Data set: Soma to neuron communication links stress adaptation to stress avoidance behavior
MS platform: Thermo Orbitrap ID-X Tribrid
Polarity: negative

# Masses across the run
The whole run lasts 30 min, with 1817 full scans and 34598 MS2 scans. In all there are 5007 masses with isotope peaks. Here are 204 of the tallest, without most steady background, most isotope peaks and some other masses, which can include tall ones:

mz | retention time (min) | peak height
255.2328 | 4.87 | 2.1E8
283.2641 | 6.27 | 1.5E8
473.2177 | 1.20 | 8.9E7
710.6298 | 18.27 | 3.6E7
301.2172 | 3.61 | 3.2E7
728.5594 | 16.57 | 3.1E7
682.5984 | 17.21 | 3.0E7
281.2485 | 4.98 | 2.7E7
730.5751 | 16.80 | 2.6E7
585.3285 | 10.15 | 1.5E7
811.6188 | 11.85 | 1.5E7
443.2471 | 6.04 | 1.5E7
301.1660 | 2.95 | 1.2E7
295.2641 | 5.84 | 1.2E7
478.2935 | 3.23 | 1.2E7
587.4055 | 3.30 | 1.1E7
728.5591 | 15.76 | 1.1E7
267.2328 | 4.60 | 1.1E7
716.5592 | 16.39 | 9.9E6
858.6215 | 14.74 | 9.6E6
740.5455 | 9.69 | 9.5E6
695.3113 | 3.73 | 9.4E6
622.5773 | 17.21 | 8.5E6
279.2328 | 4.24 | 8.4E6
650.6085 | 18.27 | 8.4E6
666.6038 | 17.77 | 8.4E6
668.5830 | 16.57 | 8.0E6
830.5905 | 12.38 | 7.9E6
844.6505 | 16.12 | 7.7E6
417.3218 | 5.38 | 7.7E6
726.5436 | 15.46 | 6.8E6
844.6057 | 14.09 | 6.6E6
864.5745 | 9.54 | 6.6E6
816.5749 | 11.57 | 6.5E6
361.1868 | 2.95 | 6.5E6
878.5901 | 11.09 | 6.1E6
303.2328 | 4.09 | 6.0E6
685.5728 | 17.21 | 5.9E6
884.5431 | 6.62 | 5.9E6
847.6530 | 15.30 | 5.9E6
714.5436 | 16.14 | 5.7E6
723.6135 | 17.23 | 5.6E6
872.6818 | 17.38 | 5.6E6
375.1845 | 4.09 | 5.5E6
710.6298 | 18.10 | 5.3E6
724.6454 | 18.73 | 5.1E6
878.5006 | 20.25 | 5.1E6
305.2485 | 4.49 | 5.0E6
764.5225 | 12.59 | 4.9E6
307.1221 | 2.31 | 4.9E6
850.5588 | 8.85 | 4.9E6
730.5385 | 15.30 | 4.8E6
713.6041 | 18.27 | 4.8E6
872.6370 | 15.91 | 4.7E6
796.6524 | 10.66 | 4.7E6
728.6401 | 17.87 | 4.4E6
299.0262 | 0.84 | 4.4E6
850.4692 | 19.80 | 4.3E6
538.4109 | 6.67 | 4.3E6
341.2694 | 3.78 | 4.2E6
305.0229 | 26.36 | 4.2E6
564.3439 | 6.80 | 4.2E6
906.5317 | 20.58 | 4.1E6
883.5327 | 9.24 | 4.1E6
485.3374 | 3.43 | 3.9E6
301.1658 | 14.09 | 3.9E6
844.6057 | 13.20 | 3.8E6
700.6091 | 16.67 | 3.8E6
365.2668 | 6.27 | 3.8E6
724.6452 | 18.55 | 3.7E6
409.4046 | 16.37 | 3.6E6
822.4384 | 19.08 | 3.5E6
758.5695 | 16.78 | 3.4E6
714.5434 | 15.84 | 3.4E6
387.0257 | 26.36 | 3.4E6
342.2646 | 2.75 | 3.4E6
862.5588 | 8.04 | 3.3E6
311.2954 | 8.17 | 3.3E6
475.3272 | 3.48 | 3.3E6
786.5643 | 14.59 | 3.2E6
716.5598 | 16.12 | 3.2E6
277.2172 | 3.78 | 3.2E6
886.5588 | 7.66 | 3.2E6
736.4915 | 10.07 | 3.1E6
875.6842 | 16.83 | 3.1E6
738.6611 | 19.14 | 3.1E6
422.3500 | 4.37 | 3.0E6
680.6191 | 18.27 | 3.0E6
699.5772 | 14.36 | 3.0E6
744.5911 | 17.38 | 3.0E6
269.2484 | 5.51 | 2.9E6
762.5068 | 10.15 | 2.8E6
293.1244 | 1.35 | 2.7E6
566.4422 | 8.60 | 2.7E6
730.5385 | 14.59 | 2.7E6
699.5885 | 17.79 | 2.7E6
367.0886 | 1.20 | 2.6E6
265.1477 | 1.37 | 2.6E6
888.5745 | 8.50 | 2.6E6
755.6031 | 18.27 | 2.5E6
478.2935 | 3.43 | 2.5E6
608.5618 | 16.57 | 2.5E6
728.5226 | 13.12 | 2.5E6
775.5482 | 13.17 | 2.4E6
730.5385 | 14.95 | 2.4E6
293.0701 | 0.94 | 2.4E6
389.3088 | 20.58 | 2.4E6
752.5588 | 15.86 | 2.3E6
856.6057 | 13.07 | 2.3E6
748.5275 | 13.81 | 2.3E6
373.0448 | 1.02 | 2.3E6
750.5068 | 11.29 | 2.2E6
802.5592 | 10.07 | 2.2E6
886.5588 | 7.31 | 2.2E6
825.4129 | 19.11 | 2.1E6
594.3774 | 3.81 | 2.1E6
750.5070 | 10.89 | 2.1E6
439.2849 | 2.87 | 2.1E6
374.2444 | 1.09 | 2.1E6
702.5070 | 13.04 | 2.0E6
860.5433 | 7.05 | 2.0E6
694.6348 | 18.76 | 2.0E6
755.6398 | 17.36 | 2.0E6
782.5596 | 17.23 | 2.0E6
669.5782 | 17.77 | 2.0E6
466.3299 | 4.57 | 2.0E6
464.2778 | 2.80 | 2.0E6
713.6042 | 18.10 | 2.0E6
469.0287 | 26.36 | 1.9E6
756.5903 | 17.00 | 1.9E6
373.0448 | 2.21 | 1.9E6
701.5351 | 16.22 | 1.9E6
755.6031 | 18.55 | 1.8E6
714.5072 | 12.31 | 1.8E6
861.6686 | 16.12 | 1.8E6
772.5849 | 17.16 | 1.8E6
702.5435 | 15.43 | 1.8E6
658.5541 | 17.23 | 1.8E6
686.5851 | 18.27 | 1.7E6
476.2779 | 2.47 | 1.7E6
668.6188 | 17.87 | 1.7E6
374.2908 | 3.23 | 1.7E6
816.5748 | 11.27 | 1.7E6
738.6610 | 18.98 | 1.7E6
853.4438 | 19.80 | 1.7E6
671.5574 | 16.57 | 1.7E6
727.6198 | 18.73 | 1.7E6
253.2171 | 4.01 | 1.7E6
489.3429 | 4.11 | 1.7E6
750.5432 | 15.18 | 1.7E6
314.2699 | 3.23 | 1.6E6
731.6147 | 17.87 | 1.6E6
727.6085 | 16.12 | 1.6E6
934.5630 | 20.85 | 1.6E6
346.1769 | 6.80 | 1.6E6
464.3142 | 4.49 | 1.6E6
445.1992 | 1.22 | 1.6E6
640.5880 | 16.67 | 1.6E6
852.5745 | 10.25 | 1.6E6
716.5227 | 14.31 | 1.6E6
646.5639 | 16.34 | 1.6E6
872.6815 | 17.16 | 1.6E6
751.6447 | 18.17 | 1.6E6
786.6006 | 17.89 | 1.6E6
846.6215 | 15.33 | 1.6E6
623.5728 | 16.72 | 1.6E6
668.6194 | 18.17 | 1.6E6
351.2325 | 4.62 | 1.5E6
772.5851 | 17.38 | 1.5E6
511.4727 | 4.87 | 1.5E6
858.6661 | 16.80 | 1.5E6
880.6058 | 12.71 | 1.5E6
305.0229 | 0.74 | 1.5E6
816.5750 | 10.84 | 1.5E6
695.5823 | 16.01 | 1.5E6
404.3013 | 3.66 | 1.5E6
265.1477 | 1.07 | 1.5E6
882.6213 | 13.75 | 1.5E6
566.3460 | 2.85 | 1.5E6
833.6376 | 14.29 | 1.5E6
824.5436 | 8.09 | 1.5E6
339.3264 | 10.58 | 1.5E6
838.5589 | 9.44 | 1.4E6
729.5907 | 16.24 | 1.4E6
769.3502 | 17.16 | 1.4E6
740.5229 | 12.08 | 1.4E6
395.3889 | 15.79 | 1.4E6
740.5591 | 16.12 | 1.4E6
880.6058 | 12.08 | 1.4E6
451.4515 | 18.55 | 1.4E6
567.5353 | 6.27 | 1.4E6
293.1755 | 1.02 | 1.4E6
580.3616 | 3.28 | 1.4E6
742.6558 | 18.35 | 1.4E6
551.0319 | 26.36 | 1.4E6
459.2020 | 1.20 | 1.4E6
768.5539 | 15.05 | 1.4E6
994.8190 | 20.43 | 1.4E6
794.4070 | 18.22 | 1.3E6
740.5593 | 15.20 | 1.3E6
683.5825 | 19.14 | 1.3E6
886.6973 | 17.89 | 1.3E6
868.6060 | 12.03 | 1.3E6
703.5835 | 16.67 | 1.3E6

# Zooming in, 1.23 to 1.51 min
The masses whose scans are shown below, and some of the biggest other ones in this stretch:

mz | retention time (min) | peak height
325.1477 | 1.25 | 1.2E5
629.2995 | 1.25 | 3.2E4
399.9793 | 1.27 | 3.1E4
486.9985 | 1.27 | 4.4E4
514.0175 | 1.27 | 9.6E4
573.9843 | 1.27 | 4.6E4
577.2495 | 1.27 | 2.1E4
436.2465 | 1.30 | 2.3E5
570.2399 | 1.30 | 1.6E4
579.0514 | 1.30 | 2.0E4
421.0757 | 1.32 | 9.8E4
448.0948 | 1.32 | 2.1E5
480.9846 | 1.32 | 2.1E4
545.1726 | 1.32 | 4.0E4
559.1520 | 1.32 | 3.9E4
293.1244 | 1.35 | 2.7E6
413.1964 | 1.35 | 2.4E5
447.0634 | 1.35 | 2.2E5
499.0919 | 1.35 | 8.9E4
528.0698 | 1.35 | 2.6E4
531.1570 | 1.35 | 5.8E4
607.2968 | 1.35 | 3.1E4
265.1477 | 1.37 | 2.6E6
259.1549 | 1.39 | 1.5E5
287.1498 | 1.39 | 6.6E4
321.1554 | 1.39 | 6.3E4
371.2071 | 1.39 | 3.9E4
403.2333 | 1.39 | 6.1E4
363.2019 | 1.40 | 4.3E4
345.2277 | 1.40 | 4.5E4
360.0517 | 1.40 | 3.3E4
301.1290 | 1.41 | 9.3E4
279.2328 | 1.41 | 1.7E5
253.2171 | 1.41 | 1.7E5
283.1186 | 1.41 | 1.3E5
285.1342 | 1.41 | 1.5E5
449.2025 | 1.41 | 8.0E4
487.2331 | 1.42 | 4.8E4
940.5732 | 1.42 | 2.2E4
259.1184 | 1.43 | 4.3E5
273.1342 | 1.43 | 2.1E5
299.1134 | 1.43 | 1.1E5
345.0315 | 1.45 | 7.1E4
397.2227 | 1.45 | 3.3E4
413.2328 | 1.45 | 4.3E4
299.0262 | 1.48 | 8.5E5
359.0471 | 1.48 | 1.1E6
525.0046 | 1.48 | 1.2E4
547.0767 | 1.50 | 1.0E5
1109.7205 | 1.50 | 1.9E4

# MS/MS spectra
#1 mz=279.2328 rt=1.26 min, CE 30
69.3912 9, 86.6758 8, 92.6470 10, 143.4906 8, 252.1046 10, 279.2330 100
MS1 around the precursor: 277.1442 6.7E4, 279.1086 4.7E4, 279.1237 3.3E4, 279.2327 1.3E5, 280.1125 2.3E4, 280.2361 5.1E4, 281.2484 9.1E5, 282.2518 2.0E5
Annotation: Best ion formula, uncertain: C18H31O2-. A better scan would help confirm this.

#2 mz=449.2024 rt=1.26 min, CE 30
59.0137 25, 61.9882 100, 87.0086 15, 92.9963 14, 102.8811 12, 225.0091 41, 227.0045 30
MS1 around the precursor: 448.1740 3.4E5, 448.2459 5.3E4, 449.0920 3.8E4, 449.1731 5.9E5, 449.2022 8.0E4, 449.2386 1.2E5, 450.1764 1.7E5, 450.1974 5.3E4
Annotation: Composition C20H33O11-; not identified further. This ion alone may not settle the call. Some main peaks are unassigned, so the spectrum may be mixed. The spectrum may be mixed.

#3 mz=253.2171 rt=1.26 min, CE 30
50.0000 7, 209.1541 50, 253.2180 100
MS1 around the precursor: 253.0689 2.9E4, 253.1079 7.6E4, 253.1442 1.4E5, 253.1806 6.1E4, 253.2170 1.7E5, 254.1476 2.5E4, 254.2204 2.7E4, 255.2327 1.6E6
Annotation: Tentatively the lipid FA 16:1 (C16H30O2, [M-H]-). A better scan would help confirm this. The spectrum may be mixed.
Assigned peaks:
  209.1541 C13H21O2-
  253.2180 precursor

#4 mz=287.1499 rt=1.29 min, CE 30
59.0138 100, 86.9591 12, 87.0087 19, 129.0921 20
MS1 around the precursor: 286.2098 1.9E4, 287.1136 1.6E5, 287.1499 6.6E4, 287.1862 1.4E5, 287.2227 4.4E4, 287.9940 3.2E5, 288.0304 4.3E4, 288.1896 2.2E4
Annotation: Composition C14H23O6-; not identified further.
Assigned peaks:
  59.0138 C2H3O2-
  87.0087 C3H3O3-
  129.0921 C7H13O2-

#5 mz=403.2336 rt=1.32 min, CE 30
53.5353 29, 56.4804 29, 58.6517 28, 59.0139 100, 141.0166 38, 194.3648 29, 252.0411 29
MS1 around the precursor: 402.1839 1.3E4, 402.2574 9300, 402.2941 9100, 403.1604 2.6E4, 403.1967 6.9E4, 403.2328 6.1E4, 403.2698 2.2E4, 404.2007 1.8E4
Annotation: Composition C20H35O8-; not identified further. A better scan would help confirm this. Some main peaks are unassigned, so the spectrum may be mixed. The spectrum may be mixed.

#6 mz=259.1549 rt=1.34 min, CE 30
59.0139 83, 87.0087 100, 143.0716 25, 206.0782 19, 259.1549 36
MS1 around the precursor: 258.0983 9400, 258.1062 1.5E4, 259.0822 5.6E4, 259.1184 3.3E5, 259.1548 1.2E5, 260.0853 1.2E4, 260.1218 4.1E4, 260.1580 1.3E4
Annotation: Composition C13H23O5-; not identified further.
Assigned peaks:
  59.0139 C2H3O2-
  87.0087 C3H3O3-
  143.0716 C7H11O3-
  259.1549 precursor

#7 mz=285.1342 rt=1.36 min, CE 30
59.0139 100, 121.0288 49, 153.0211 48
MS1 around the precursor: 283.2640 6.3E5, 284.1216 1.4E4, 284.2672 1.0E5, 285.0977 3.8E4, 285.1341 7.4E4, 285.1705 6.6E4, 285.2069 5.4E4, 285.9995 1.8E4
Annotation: Composition C14H21O6-; not identified further.
Assigned peaks:
  59.0139 C2H3O2-
  121.0288 C7H5O2-
Ranked candidates for C12H18O4 [M+CH3COO]-:
  CCC(O)c1cc(OC)c(OC)c(OC)c1, p=17%
  1-(2,4,5-trimethoxyphenyl)propan-1-ol, CCC(O)c1cc(OC)c(OC)cc1OC, p=7%
  other, p=76%

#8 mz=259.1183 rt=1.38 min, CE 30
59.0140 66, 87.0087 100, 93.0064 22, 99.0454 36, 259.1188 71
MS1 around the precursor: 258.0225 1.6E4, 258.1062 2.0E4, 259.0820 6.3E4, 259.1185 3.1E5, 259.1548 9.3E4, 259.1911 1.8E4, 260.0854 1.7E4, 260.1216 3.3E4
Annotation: C12H19O6-; most likely C11H18O4 as [M+HCOO]-. No structure assigned.
Assigned peaks:
  59.0140 C2H3O2-
  87.0087 C3H3O3-
  99.0454 C5H7O2-
  259.1188 precursor

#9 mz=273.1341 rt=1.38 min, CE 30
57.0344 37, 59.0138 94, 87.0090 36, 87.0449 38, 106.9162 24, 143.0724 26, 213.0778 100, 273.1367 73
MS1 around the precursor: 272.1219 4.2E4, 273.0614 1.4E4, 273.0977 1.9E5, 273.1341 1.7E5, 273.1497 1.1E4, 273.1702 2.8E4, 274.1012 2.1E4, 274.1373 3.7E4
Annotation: Unknown. The spectrum may be mixed.

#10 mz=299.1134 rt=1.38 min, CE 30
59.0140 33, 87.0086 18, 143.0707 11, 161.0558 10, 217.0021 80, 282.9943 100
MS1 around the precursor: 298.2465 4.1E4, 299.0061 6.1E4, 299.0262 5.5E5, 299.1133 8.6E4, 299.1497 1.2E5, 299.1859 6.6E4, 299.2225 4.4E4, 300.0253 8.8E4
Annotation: Unknown. The spectrum may be mixed.

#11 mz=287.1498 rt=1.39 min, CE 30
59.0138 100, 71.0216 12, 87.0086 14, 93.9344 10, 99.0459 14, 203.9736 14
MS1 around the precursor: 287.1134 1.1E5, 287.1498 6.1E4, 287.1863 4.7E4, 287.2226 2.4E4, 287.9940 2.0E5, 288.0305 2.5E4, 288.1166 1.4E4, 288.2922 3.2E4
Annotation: Composition C14H23O6-; not identified further.
Assigned peaks:
  59.0138 C2H3O2-
  87.0086 C3H3O3-
  99.0459 C5H7O2-

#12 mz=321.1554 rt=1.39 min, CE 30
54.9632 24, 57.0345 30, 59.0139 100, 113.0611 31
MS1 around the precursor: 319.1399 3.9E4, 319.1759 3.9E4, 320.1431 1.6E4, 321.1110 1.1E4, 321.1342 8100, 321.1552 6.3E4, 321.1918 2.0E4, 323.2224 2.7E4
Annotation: Best ion formula, uncertain: C14H25O8-. A better scan would help confirm this.
Assigned peaks:
  57.0345 C3H5O-
  59.0139 C2H3O2-
  113.0611 C6H9O2-

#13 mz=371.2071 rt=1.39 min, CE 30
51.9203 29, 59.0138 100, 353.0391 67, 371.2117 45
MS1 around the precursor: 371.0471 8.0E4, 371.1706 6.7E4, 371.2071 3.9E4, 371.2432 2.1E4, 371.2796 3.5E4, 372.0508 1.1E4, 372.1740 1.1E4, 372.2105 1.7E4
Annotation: Best ion formula, uncertain: C19H31O7-. The spectrum may be mixed.
Assigned peaks:
  59.0138 C2H3O2-
  371.2117 precursor

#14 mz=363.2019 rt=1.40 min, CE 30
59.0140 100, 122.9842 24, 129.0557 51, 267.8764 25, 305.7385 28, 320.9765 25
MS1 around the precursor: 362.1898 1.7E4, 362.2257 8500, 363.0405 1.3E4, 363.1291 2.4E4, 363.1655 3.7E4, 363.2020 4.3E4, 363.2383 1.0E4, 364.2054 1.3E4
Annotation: Composition C17H31O8-; not identified further. A better scan would help confirm this. The spectrum may be mixed.
Assigned peaks:
  59.0140 C2H3O2-
  129.0557 C6H9O3-

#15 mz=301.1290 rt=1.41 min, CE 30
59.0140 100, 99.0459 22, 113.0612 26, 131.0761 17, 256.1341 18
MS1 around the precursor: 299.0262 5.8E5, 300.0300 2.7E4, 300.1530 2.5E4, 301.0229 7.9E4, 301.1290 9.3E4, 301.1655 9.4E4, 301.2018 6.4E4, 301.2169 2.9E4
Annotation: Best ion formula, uncertain: C14H21O7-. The spectrum may be mixed.
Assigned peaks:
  59.0140 C2H3O2-
  99.0459 C5H7O2-
  113.0612 C6H9O2-

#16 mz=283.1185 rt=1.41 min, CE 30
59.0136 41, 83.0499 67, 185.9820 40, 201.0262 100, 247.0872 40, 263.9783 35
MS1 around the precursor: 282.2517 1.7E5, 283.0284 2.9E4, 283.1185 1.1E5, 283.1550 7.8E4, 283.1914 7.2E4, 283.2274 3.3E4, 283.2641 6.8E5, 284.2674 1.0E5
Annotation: Composition C14H19O6-; not identified further. A better scan would help confirm this. The spectrum may be mixed.

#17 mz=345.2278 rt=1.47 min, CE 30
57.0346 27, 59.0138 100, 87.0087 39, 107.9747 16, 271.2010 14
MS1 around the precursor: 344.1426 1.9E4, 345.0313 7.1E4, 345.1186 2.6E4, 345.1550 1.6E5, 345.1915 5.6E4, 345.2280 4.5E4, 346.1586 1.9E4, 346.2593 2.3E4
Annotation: Composition C18H33O6-; not identified further.
Assigned peaks:
  57.0346 C3H5O-
  59.0138 C2H3O2-
  87.0087 C3H3O3-

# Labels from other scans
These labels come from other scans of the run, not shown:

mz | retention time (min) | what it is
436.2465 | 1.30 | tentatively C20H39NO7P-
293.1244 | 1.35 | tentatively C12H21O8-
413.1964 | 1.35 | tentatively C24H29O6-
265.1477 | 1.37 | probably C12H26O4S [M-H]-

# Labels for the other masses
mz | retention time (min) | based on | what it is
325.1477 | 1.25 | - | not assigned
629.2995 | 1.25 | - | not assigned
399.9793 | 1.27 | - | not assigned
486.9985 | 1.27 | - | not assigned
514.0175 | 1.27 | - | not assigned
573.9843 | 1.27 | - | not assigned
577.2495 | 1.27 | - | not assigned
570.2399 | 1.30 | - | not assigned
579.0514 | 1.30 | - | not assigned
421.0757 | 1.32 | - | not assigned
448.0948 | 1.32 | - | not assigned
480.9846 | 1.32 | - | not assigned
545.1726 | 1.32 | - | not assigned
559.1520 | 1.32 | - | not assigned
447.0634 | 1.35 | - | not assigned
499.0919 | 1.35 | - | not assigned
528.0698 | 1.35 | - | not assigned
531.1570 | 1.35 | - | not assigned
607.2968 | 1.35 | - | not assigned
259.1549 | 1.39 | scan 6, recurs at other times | C13H23O5- (perhaps background, or a peak's tail)
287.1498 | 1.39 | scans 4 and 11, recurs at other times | C14H23O6- (perhaps background, or a peak's tail)
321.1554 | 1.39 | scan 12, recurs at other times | tentatively C14H25O8- (perhaps background, or a peak's tail)
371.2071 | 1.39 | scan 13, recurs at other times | tentatively C19H31O7- (the spectrum may be mixed) (perhaps background, or a peak's tail)
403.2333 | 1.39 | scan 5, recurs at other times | probably C20H35O8- (the spectrum may be mixed) (perhaps background, or a peak's tail)
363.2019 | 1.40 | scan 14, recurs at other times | probably C17H31O8- (the spectrum may be mixed) (perhaps background, or a peak's tail)
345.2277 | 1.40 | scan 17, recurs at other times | C18H33O6- (perhaps background, or a peak's tail)
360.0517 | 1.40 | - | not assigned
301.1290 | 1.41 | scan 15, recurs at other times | tentatively C14H21O7- (the spectrum may be mixed) (perhaps background, or a peak's tail)
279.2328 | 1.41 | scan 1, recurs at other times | tentatively C18H31O2- (perhaps background, or a peak's tail)
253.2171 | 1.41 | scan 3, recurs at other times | tentatively FA 16:1, C16H30O2 [M-H]- (the spectrum may be mixed) (perhaps background, or a peak's tail)
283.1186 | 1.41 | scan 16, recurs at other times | probably C14H19O6- (the spectrum may be mixed) (perhaps background, or a peak's tail)
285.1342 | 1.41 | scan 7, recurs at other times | C14H21O6- (perhaps background, or a peak's tail)
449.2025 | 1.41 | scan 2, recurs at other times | probably C20H33O11- (the spectrum may be mixed) (perhaps background, or a peak's tail)
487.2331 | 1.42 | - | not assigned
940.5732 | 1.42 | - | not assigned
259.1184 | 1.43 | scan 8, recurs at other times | probably C11H18O4 [M+HCOO]- (perhaps background, or a peak's tail)
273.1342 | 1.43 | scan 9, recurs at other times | not assigned (perhaps background, or a peak's tail)
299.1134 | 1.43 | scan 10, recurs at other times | not assigned (perhaps background, or a peak's tail)
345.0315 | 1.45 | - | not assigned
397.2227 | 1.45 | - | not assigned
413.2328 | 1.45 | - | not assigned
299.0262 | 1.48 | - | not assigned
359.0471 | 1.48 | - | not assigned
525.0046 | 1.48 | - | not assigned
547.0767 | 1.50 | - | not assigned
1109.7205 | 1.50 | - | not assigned